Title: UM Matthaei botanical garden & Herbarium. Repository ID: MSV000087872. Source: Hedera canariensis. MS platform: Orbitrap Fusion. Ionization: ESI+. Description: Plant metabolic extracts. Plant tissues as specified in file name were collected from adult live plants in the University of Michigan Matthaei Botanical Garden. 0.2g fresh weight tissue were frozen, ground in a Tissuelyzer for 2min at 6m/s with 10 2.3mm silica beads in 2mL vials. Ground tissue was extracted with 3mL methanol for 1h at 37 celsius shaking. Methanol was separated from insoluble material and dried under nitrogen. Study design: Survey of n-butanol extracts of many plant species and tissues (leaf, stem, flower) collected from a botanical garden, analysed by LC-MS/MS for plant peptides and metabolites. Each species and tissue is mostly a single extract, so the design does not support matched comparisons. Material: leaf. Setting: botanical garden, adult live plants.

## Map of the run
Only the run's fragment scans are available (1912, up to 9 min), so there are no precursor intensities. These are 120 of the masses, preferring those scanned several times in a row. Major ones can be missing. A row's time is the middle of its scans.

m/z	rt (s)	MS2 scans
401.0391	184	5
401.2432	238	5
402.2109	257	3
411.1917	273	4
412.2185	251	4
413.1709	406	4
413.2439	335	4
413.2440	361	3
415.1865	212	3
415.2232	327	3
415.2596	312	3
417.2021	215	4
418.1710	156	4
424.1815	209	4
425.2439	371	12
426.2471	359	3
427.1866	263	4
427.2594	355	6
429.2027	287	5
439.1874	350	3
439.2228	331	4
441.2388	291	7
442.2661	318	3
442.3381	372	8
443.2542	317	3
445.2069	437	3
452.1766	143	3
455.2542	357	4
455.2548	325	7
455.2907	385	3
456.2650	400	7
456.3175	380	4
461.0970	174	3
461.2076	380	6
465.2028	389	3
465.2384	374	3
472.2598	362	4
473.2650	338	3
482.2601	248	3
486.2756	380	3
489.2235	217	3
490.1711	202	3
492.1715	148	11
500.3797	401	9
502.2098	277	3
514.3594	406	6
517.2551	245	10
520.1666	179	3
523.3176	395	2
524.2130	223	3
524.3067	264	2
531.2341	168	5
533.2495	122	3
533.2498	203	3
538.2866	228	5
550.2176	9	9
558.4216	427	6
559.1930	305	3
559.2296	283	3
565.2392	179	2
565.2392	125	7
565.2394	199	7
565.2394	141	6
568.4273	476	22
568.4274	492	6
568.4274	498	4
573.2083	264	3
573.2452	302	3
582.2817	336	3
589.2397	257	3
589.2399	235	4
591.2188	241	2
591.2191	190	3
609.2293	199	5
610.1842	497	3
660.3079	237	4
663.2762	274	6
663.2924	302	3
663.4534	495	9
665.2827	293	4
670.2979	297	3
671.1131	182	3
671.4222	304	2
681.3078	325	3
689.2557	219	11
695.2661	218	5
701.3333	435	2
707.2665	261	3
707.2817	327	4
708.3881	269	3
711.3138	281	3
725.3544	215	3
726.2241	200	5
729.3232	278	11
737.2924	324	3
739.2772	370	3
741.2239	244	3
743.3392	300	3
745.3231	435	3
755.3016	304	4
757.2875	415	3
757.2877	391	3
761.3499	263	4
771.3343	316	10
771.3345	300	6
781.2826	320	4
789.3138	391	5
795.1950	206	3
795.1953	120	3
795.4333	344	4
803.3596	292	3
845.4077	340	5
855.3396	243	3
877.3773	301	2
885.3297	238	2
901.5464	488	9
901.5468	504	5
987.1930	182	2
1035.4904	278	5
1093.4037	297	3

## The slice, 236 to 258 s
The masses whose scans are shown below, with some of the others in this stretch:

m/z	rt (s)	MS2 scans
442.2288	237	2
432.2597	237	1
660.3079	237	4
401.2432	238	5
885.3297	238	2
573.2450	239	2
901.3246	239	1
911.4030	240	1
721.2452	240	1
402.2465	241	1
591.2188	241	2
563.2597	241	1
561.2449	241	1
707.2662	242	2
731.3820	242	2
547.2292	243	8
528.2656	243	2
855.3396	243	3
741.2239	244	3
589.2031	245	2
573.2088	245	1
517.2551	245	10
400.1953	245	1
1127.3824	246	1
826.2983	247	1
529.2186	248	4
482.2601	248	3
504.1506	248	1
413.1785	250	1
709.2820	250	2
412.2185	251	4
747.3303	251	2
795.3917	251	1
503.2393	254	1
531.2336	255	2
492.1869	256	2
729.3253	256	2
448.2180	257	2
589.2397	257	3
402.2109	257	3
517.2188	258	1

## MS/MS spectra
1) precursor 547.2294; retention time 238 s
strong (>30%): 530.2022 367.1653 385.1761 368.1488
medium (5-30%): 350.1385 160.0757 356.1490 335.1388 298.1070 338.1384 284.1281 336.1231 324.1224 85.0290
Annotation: Tentatively C=CC1C(OC2OC(CO)C(O)C(O)C2O)OC=C(C(=O)OC)C1CC1NCCc2c1[nH]c1ccc(O)cc21 or a related isomer (C27H34N2O10, [M+H]+). Confidence 0.51.
Fragment ions:
  85.0290 C4H5O2+
  160.0757 C10H10NO+
  284.1281 C17H18NO3+
  298.1070 C17H16NO4+
  324.1224 C19H18NO4+
  335.1388 C20H19N2O3+
  336.1231 C20H18NO4+
  338.1384 C20H20NO4+
  350.1385 C21H20NO4+
  356.1490 C20H22NO5+
  367.1653 C21H23N2O4+
  368.1488 C21H22NO5+
  385.1761 C21H25N2O5+
  530.2022 C27H32NO10+
Structure candidates for C27H34N2O10 [M+H]+, most likely first:
  C=CC1C(OC2OC(CO)C(O)C(O)C2O)OC=C(C(=O)OC)C1CC1NCCc2c1[nH]c1ccc(O)cc21, p=0.20
  C=CC1C(OC2OC(CO)C(O)C(O)C2O)OC=C(C(=O)OC)C1CC1NCCc2c1[nH]c1c(O)cccc21 (in silico), p=0.03
  none of these, p=0.77

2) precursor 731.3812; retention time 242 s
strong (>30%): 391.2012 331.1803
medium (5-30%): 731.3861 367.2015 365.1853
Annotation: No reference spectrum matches. Tentative formulas, best first: C31H59N2O17+ 0.28.

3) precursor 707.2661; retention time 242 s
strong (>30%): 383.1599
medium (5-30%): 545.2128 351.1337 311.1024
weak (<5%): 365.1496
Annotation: Best ion formula, uncertain: C33H43N2O15+. Confidence 0.66.
Fragment ions:
  311.1024 C17H15N2O4+
  351.1337 C20H19N2O4+
  365.1496 C21H21N2O4+
  383.1599 C21H23N2O5+
  545.2128 C27H33N2O10+

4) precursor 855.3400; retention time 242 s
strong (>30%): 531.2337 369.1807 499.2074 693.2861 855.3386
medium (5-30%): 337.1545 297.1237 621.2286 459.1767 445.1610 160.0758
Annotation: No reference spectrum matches. No formula scored well. Precursor loses C6H10O5 to 693.2861, C12H20O10 to 531.2337.

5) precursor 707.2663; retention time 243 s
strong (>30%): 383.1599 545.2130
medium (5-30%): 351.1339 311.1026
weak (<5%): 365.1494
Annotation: Best ion formula, uncertain: C33H43N2O15+. Confidence 0.66.
Fragment ions:
  311.1026 C17H15N2O4+
  351.1339 C20H19N2O4+
  365.1494 C21H21N2O4+
  383.1599 C21H23N2O5+
  545.2130 C27H33N2O10+

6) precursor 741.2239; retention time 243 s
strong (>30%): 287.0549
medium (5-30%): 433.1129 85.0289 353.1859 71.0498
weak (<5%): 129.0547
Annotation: Likely formula C33H40O19 ([M+H]+, ion C33H41O19+). Confidence 1.00.
Fragment ions:
  71.0498 C4H7O+
  85.0289 C4H5O2+
  129.0547 C6H9O3+
  287.0549 C15H11O6+
  433.1129 C21H21O10+
Structure candidates for C33H40O19 [M+H]+, most likely first:
  Kaempferol-3-Glucoside-2''-Rhamnoside-7-Rhamnoside, CC1OC(Oc2cc(O)c3c(=O)c(OC4OC(CO)C(O)C(O)C4OC4OC(C)C(O)C(O)C4O)c(-c4ccc(O)cc4)oc3c2)C(O)C(O)C1O, p=0.16
  CC1OC(Oc2cc(O)c3c(=O)c(OC4OC(C)C(O)C(O)C4OC4OC(CO)C(O)C(O)C4O)c(-c4ccc(O)cc4)oc3c2)C(O)C(O)C1O, p=0.10
  CC1OC(Oc2c(-c3ccc(O)cc3)oc3cc(OC4OC(CO)C(O)C(O)C4OC4OC(C)C(O)C(O)C4O)cc(O)c3c2=O)C(O)C(O)C1O, p=0.09
  CC1OC(Oc2cc(O)c3c(=O)c(OC4OC(C)C(OC5OC(CO)C(O)C(O)C5O)C(O)C4O)c(-c4ccc(O)cc4)oc3c2)C(O)C(O)C1O, p=0.08
  none of these, p=0.57

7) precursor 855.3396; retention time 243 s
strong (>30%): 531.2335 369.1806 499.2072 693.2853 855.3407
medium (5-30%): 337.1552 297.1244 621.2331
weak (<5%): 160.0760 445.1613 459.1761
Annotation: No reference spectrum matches. No formula scored well. Precursor loses C6H10O5 to 693.2853, C12H20O10 to 531.2335.

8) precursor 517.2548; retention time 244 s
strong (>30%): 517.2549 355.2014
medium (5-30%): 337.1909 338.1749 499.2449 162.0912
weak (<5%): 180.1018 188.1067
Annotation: Likely formula C27H36N2O8 ([M+H]+, ion C27H37N2O8+). Confidence 0.96.
Fragment ions:
  162.0912 C10H12NO+
  180.1018 C10H14NO2+
  188.1067 C12H14NO+
  337.1909 C21H25N2O2+
  338.1749 C21H24NO3+
  355.2014 C21H27N2O3+
  499.2449 C27H35N2O7+
  517.2549 C27H37N2O8+ precursor

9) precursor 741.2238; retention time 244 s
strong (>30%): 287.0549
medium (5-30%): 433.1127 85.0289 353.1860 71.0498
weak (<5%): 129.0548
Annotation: Likely formula C33H40O19 ([M+H]+, ion C33H41O19+). Confidence 1.00.
Fragment ions:
  71.0498 C4H7O+
  85.0289 C4H5O2+
  129.0548 C6H9O3+
  287.0549 C15H11O6+
  433.1127 C21H21O10+
Structure candidates for C33H40O19 [M+H]+, most likely first:
  Kaempferol-3-Glucoside-2''-Rhamnoside-7-Rhamnoside, CC1OC(Oc2cc(O)c3c(=O)c(OC4OC(CO)C(O)C(O)C4OC4OC(C)C(O)C(O)C4O)c(-c4ccc(O)cc4)oc3c2)C(O)C(O)C1O, p=0.16
  CC1OC(Oc2cc(O)c3c(=O)c(OC4OC(C)C(O)C(O)C4OC4OC(CO)C(O)C(O)C4O)c(-c4ccc(O)cc4)oc3c2)C(O)C(O)C1O, p=0.10
  CC1OC(Oc2c(-c3ccc(O)cc3)oc3cc(OC4OC(CO)C(O)C(O)C4OC4OC(C)C(O)C(O)C4O)cc(O)c3c2=O)C(O)C(O)C1O, p=0.09
  CC1OC(Oc2cc(O)c3c(=O)c(OC4OC(C)C(OC5OC(CO)C(O)C(O)C5O)C(O)C4O)c(-c4ccc(O)cc4)oc3c2)C(O)C(O)C1O, p=0.08
  none of these, p=0.57

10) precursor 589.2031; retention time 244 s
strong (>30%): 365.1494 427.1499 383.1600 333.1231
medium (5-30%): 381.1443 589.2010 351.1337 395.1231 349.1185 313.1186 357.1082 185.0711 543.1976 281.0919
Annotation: Likely formula C28H32N2O12 ([M+H]+, ion C28H33N2O12+). Confidence 0.91.
Fragment ions:
  185.0711 C11H9N2O+
  281.0919 C16H13N2O3+
  313.1186 C17H17N2O4+
  333.1231 C20H17N2O3+
  349.1185 C20H17N2O4+
  351.1337 C20H19N2O4+
  357.1082 C18H17N2O6+
  365.1494 C21H21N2O4+
  381.1443 C21H21N2O5+
  383.1600 C21H23N2O5+
  395.1231 C21H19N2O6+
  427.1499 C22H23N2O7+
  543.1976 C27H31N2O10+
  589.2010 C28H33N2O12+ precursor

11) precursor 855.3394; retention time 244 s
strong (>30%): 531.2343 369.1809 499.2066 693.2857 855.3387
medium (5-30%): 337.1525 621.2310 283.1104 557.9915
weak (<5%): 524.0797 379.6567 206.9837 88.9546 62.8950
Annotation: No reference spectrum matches. No formula scored well. Precursor loses C6H10O5 to 693.2857, C12H20O10 to 531.2343.

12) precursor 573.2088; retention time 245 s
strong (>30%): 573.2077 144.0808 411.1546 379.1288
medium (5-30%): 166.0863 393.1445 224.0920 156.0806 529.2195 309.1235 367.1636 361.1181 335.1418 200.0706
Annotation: Likely formula C28H32N2O11 ([M+H]+, ion C28H33N2O11+). Confidence 0.96.
Fragment ions:
  144.0808 C10H10N+
  156.0806 C11H10N+
  166.0863 C9H12NO2+
  200.0706 C12H10NO2+
  224.0920 C11H14NO4+
  309.1235 C18H17N2O3+
  361.1181 C21H17N2O4+
  367.1636 C18H25NO7+•
  379.1288 C21H19N2O5+
  393.1445 C22H21N2O5+
  411.1546 C22H23N2O6+
  529.2195 C27H33N2O9+
  573.2077 C28H33N2O11+ precursor

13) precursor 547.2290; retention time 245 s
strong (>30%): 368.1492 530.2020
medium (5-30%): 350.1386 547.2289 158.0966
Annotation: Likely formula C27H34N2O10 ([M+H]+, ion C27H35N2O10+). Confidence 0.84.
Fragment ions:
  158.0966 C11H12N+
  350.1386 C21H20NO4+
  368.1492 C21H22NO5+
  530.2020 C27H32NO10+
  547.2289 C27H35N2O10+ precursor

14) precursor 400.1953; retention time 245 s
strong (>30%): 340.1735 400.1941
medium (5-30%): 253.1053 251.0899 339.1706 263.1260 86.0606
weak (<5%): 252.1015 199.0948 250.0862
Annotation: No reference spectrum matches. No formula scored well. Precursor loses C2H4O2 to 340.1735. By mass alone: 86.0606 C4H8NO+.

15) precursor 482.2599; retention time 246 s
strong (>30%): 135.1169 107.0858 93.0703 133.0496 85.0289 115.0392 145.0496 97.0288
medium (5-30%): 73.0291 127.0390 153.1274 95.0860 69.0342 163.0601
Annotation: Likely formula C21H36O11 ([M+NH4]+, ion C21H40NO11+). Confidence 1.00. Class: Prenol lipids.
Fragment ions:
  69.0342 C4H5O+
  73.0291 C3H5O2+
  85.0289 C4H5O2+
  93.0703 C7H9+
  95.0860 C7H11+
  97.0288 C5H5O2+
  107.0858 C8H11+
  115.0392 C5H7O3+
  127.0390 C6H7O3+
  133.0496 C5H9O4+
  135.1169 C10H15+
  145.0496 C6H9O4+
  153.1274 C10H17O+
  163.0601 C6H11O5+

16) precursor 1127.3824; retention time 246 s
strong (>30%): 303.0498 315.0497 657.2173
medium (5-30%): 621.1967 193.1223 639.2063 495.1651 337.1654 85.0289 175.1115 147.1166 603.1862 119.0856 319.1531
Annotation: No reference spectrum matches. No formula scored well. By mass alone: 147.1166 C11H15+, 119.0856 C9H11+, 85.0289 C4H5O2+.

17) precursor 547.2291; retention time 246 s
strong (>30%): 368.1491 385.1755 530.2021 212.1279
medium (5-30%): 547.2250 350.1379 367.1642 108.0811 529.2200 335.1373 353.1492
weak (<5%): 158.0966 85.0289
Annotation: Likely formula C27H34N2O10 ([M+H]+, ion C27H35N2O10+). Confidence 0.82.
Fragment ions:
  85.0289 C4H5O2+
  108.0811 C7H10N+
  158.0966 C11H12N+
  212.1279 C11H18NO3+
  353.1492 C20H21N2O4+
  368.1491 C21H22NO5+
  385.1755 C21H25N2O5+
  529.2200 C27H33N2O9+
  530.2021 C27H32NO10+
  547.2250 C27H35N2O10+ precursor

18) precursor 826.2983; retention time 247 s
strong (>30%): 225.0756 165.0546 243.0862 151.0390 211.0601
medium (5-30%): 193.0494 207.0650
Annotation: Best ion formula, uncertain: C34H52NO22+. Confidence 0.66.
Fragment ions:
  151.0390 C8H7O3+
  165.0546 C9H9O3+
  193.0494 C10H9O4+
  207.0650 C11H11O4+
  211.0601 C10H11O5+
  225.0756 C11H13O5+
  243.0862 C11H15O6+

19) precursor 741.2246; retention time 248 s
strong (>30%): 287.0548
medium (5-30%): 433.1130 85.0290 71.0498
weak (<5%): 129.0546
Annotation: Likely formula C33H40O19 ([M+H]+, ion C33H41O19+). Confidence 1.00. Class: Flavonoids.
Fragment ions:
  71.0498 C4H7O+
  85.0290 C4H5O2+
  129.0546 C6H9O3+
  287.0548 C15H11O6+
  433.1130 C21H21O10+
Structure candidates for C33H40O19 [M+H]+, most likely first:
  Kaempferol-3-Glucoside-2''-Rhamnoside-7-Rhamnoside, CC1OC(Oc2cc(O)c3c(=O)c(OC4OC(CO)C(O)C(O)C4OC4OC(C)C(O)C(O)C4O)c(-c4ccc(O)cc4)oc3c2)C(O)C(O)C1O, p=0.16
  CC1OC(Oc2cc(O)c3c(=O)c(OC4OC(C)C(O)C(O)C4OC4OC(CO)C(O)C(O)C4O)c(-c4ccc(O)cc4)oc3c2)C(O)C(O)C1O, p=0.10
  CC1OC(Oc2c(-c3ccc(O)cc3)oc3cc(OC4OC(CO)C(O)C(O)C4OC4OC(C)C(O)C(O)C4O)cc(O)c3c2=O)C(O)C(O)C1O, p=0.09
  CC1OC(Oc2cc(O)c3c(=O)c(OC4OC(C)C(OC5OC(CO)C(O)C(O)C5O)C(O)C4O)c(-c4ccc(O)cc4)oc3c2)C(O)C(O)C1O, p=0.08
  none of these, p=0.57

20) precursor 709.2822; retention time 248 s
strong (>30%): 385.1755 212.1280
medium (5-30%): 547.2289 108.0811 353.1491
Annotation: Likely formula C33H44N2O15 ([M+H]+, ion C33H45N2O15+). Confidence 0.77.
Fragment ions:
  108.0811 C7H10N+
  212.1280 C11H18NO3+
  353.1491 C20H21N2O4+
  385.1755 C21H25N2O5+
  547.2289 C27H35N2O10+

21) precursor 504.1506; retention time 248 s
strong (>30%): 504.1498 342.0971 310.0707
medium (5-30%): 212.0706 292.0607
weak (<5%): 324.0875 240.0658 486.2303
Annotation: Ion formula C24H26NO11+; adduct and structure open. This ion alone may not settle the call. Confidence 0.92.
Fragment ions:
  212.0706 C13H10NO2+
  240.0658 C14H10NO3+
  292.0607 C17H10NO4+
  310.0707 C17H12NO5+
  324.0875 C18H14NO5+
  342.0971 C18H16NO6+
  504.1498 C24H26NO11+ precursor

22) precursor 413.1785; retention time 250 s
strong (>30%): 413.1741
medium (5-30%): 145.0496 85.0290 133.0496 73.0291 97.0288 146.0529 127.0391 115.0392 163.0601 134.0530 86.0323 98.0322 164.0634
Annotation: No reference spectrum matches. No formula scored well. By mass alone: 163.0601 C6H11O5+, 145.0496 C6H9O4+, 133.0496 C5H9O4+, 127.0391 C6H7O3+, 115.0392 C5H7O3+, 97.0288 C5H5O2+.

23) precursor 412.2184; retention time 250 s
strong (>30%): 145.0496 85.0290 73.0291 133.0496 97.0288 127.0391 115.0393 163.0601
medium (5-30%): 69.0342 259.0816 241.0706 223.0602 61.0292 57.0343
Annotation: [M+NH4]+, C17H30O10, CCC=CCCOC1OC(COC2OCC(O)C(O)C2O)C(O)C(O)C1O, 3-Hexenylvicianoside [level 2] Regioisomers cannot be ruled out by MS2.
Fragment ions:
  57.0343 C3H5O+
  61.0292 C2H5O2+
  69.0342 C4H5O+
  73.0291 C3H5O2+
  85.0290 C4H5O2+
  97.0288 C5H5O2+
  115.0393 C5H7O3+
  127.0391 C6H7O3+
  133.0496 C5H9O4+
  145.0496 C6H9O4+
  163.0601 C6H11O5+
  223.0602 C11H11O5+

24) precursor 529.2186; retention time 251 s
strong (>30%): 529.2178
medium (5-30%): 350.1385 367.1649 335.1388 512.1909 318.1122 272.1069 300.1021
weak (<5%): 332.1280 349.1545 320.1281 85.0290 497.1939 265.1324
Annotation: Likely formula C27H32N2O9 ([M+H]+, ion C27H33N2O9+). Confidence 0.95.
Fragment ions:
  85.0290 C4H5O2+
  272.1069 C19H14NO+
  318.1122 C20H16NO3+
  320.1281 C20H18NO3+
  332.1280 C21H18NO3+
  335.1388 C20H19N2O3+
  349.1545 C21H21N2O3+
  350.1385 C21H20NO4+
  367.1649 C21H23N2O4+
  512.1909 C27H30NO9+
  529.2178 C27H33N2O9+ precursor
Structure candidates for C27H32N2O9 [M+H]+, most likely first:
  COC(=O)C1=COC(OC2OC(CO)C(O)C(O)C2O)C2CC(C3NCCc4c3[nH]c3ccccc43)=CC12, p=0.13
  COC(=O)C1=COC(OC2OC(CO)C(O)C(O)C2O)C2C(C3NCCc4c3[nH]c3ccccc43)=CCC12, p=0.12
  none of these, p=0.75

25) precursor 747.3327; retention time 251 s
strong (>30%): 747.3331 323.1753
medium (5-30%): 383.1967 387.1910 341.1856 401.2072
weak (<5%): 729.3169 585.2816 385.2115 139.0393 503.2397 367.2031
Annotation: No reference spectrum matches. Tentative formulas, best first: C33H57NaO15P+ 0.24. By mass alone: 139.0393 C7H7O3+.

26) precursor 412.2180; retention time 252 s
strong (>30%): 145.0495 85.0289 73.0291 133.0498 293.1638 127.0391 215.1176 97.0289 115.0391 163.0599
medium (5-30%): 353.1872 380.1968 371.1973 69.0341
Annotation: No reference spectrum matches. No formula scored well. By mass alone: 145.0495 C6H9O4+, 133.0498 C5H9O4+, 127.0391 C6H7O3+, 115.0391 C5H7O3+, 97.0289 C5H5O2+, 85.0289 C4H5O2+.

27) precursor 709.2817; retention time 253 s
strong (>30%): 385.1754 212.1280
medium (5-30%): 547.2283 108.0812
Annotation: Likely formula C33H44N2O15 ([M+H]+, ion C33H45N2O15+). Confidence 0.77.
Fragment ions:
  108.0812 C7H10N+
  212.1280 C11H18NO3+
  385.1754 C21H25N2O5+
  547.2283 C27H35N2O10+

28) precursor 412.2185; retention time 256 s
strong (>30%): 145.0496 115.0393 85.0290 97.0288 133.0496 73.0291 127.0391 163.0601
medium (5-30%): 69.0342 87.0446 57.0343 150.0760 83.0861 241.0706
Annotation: Tentatively CC(C)=CCCOC1OC(COC2OCC(O)(CO)C2O)C(O)C(O)C1O or a related isomer (C17H30O10, [M+NH4]+). Confidence 0.52.
Fragment ions:
  57.0343 C3H5O+
  69.0342 C4H5O+
  73.0291 C3H5O2+
  83.0861 C6H11+
  85.0290 C4H5O2+
  87.0446 C4H7O2+
  97.0288 C5H5O2+
  115.0393 C5H7O3+
  127.0391 C6H7O3+
  133.0496 C5H9O4+
  145.0496 C6H9O4+
  150.0760 C5H12NO4+
  163.0601 C6H11O5+

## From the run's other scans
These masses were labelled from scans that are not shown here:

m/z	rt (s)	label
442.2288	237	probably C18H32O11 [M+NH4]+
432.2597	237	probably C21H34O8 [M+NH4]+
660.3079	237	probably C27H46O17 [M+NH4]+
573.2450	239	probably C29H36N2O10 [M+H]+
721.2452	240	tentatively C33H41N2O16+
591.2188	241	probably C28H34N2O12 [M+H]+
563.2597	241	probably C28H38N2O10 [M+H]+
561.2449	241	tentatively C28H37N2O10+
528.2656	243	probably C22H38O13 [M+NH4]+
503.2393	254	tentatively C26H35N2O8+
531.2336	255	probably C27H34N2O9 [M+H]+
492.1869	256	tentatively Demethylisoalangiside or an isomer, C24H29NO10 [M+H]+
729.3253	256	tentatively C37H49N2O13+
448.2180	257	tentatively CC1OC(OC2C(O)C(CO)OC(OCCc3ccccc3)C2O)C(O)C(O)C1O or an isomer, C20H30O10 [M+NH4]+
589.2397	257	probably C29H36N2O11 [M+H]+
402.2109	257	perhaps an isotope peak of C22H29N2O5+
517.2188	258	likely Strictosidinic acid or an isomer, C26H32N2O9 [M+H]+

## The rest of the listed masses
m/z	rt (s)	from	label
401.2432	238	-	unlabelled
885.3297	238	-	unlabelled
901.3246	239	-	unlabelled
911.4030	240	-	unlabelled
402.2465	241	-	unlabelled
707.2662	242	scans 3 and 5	tentatively C33H43N2O15+
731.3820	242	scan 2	unlabelled
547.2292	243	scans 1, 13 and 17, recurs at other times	tentatively C=CC1C(OC2OC(CO)C(O)C(O)C2O)OC=C(C(=O)OC)C1CC1NCCc2c1[nH]c1ccc(O)cc21 or an isomer, C27H34N2O10 [M+H]+ (perhaps background, or a peak's tail)
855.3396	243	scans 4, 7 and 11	unlabelled
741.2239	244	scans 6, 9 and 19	probably C33H40O19 [M+H]+
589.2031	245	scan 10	probably C28H32N2O12 [M+H]+
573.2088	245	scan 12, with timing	probably [M+H-H2O]+ of the molecule that gives 591.2188 (C28H34N2O12)
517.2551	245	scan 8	probably C27H36N2O8 [M+H]+
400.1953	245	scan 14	unlabelled
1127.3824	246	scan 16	unlabelled
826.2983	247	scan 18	tentatively C34H52NO22+
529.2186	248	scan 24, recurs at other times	probably C27H32N2O9 [M+H]+ (perhaps background, or a peak's tail)
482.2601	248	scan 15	probably C21H36O11 [M+NH4]+
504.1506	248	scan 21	probably C24H26NO11+
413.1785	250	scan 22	unlabelled
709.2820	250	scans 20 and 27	probably C33H44N2O15 [M+H]+
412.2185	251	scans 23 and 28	putatively 3-Hexenylvicianoside or an isomer, C17H30O10 [M+NH4]+
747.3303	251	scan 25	unlabelled
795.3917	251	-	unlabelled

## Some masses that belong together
- At 241 s, 2 masses probably come from one molecule, C28H34N2O12: 591.2188 [M+H]+ and 573.2088 [M+H-H2O]+.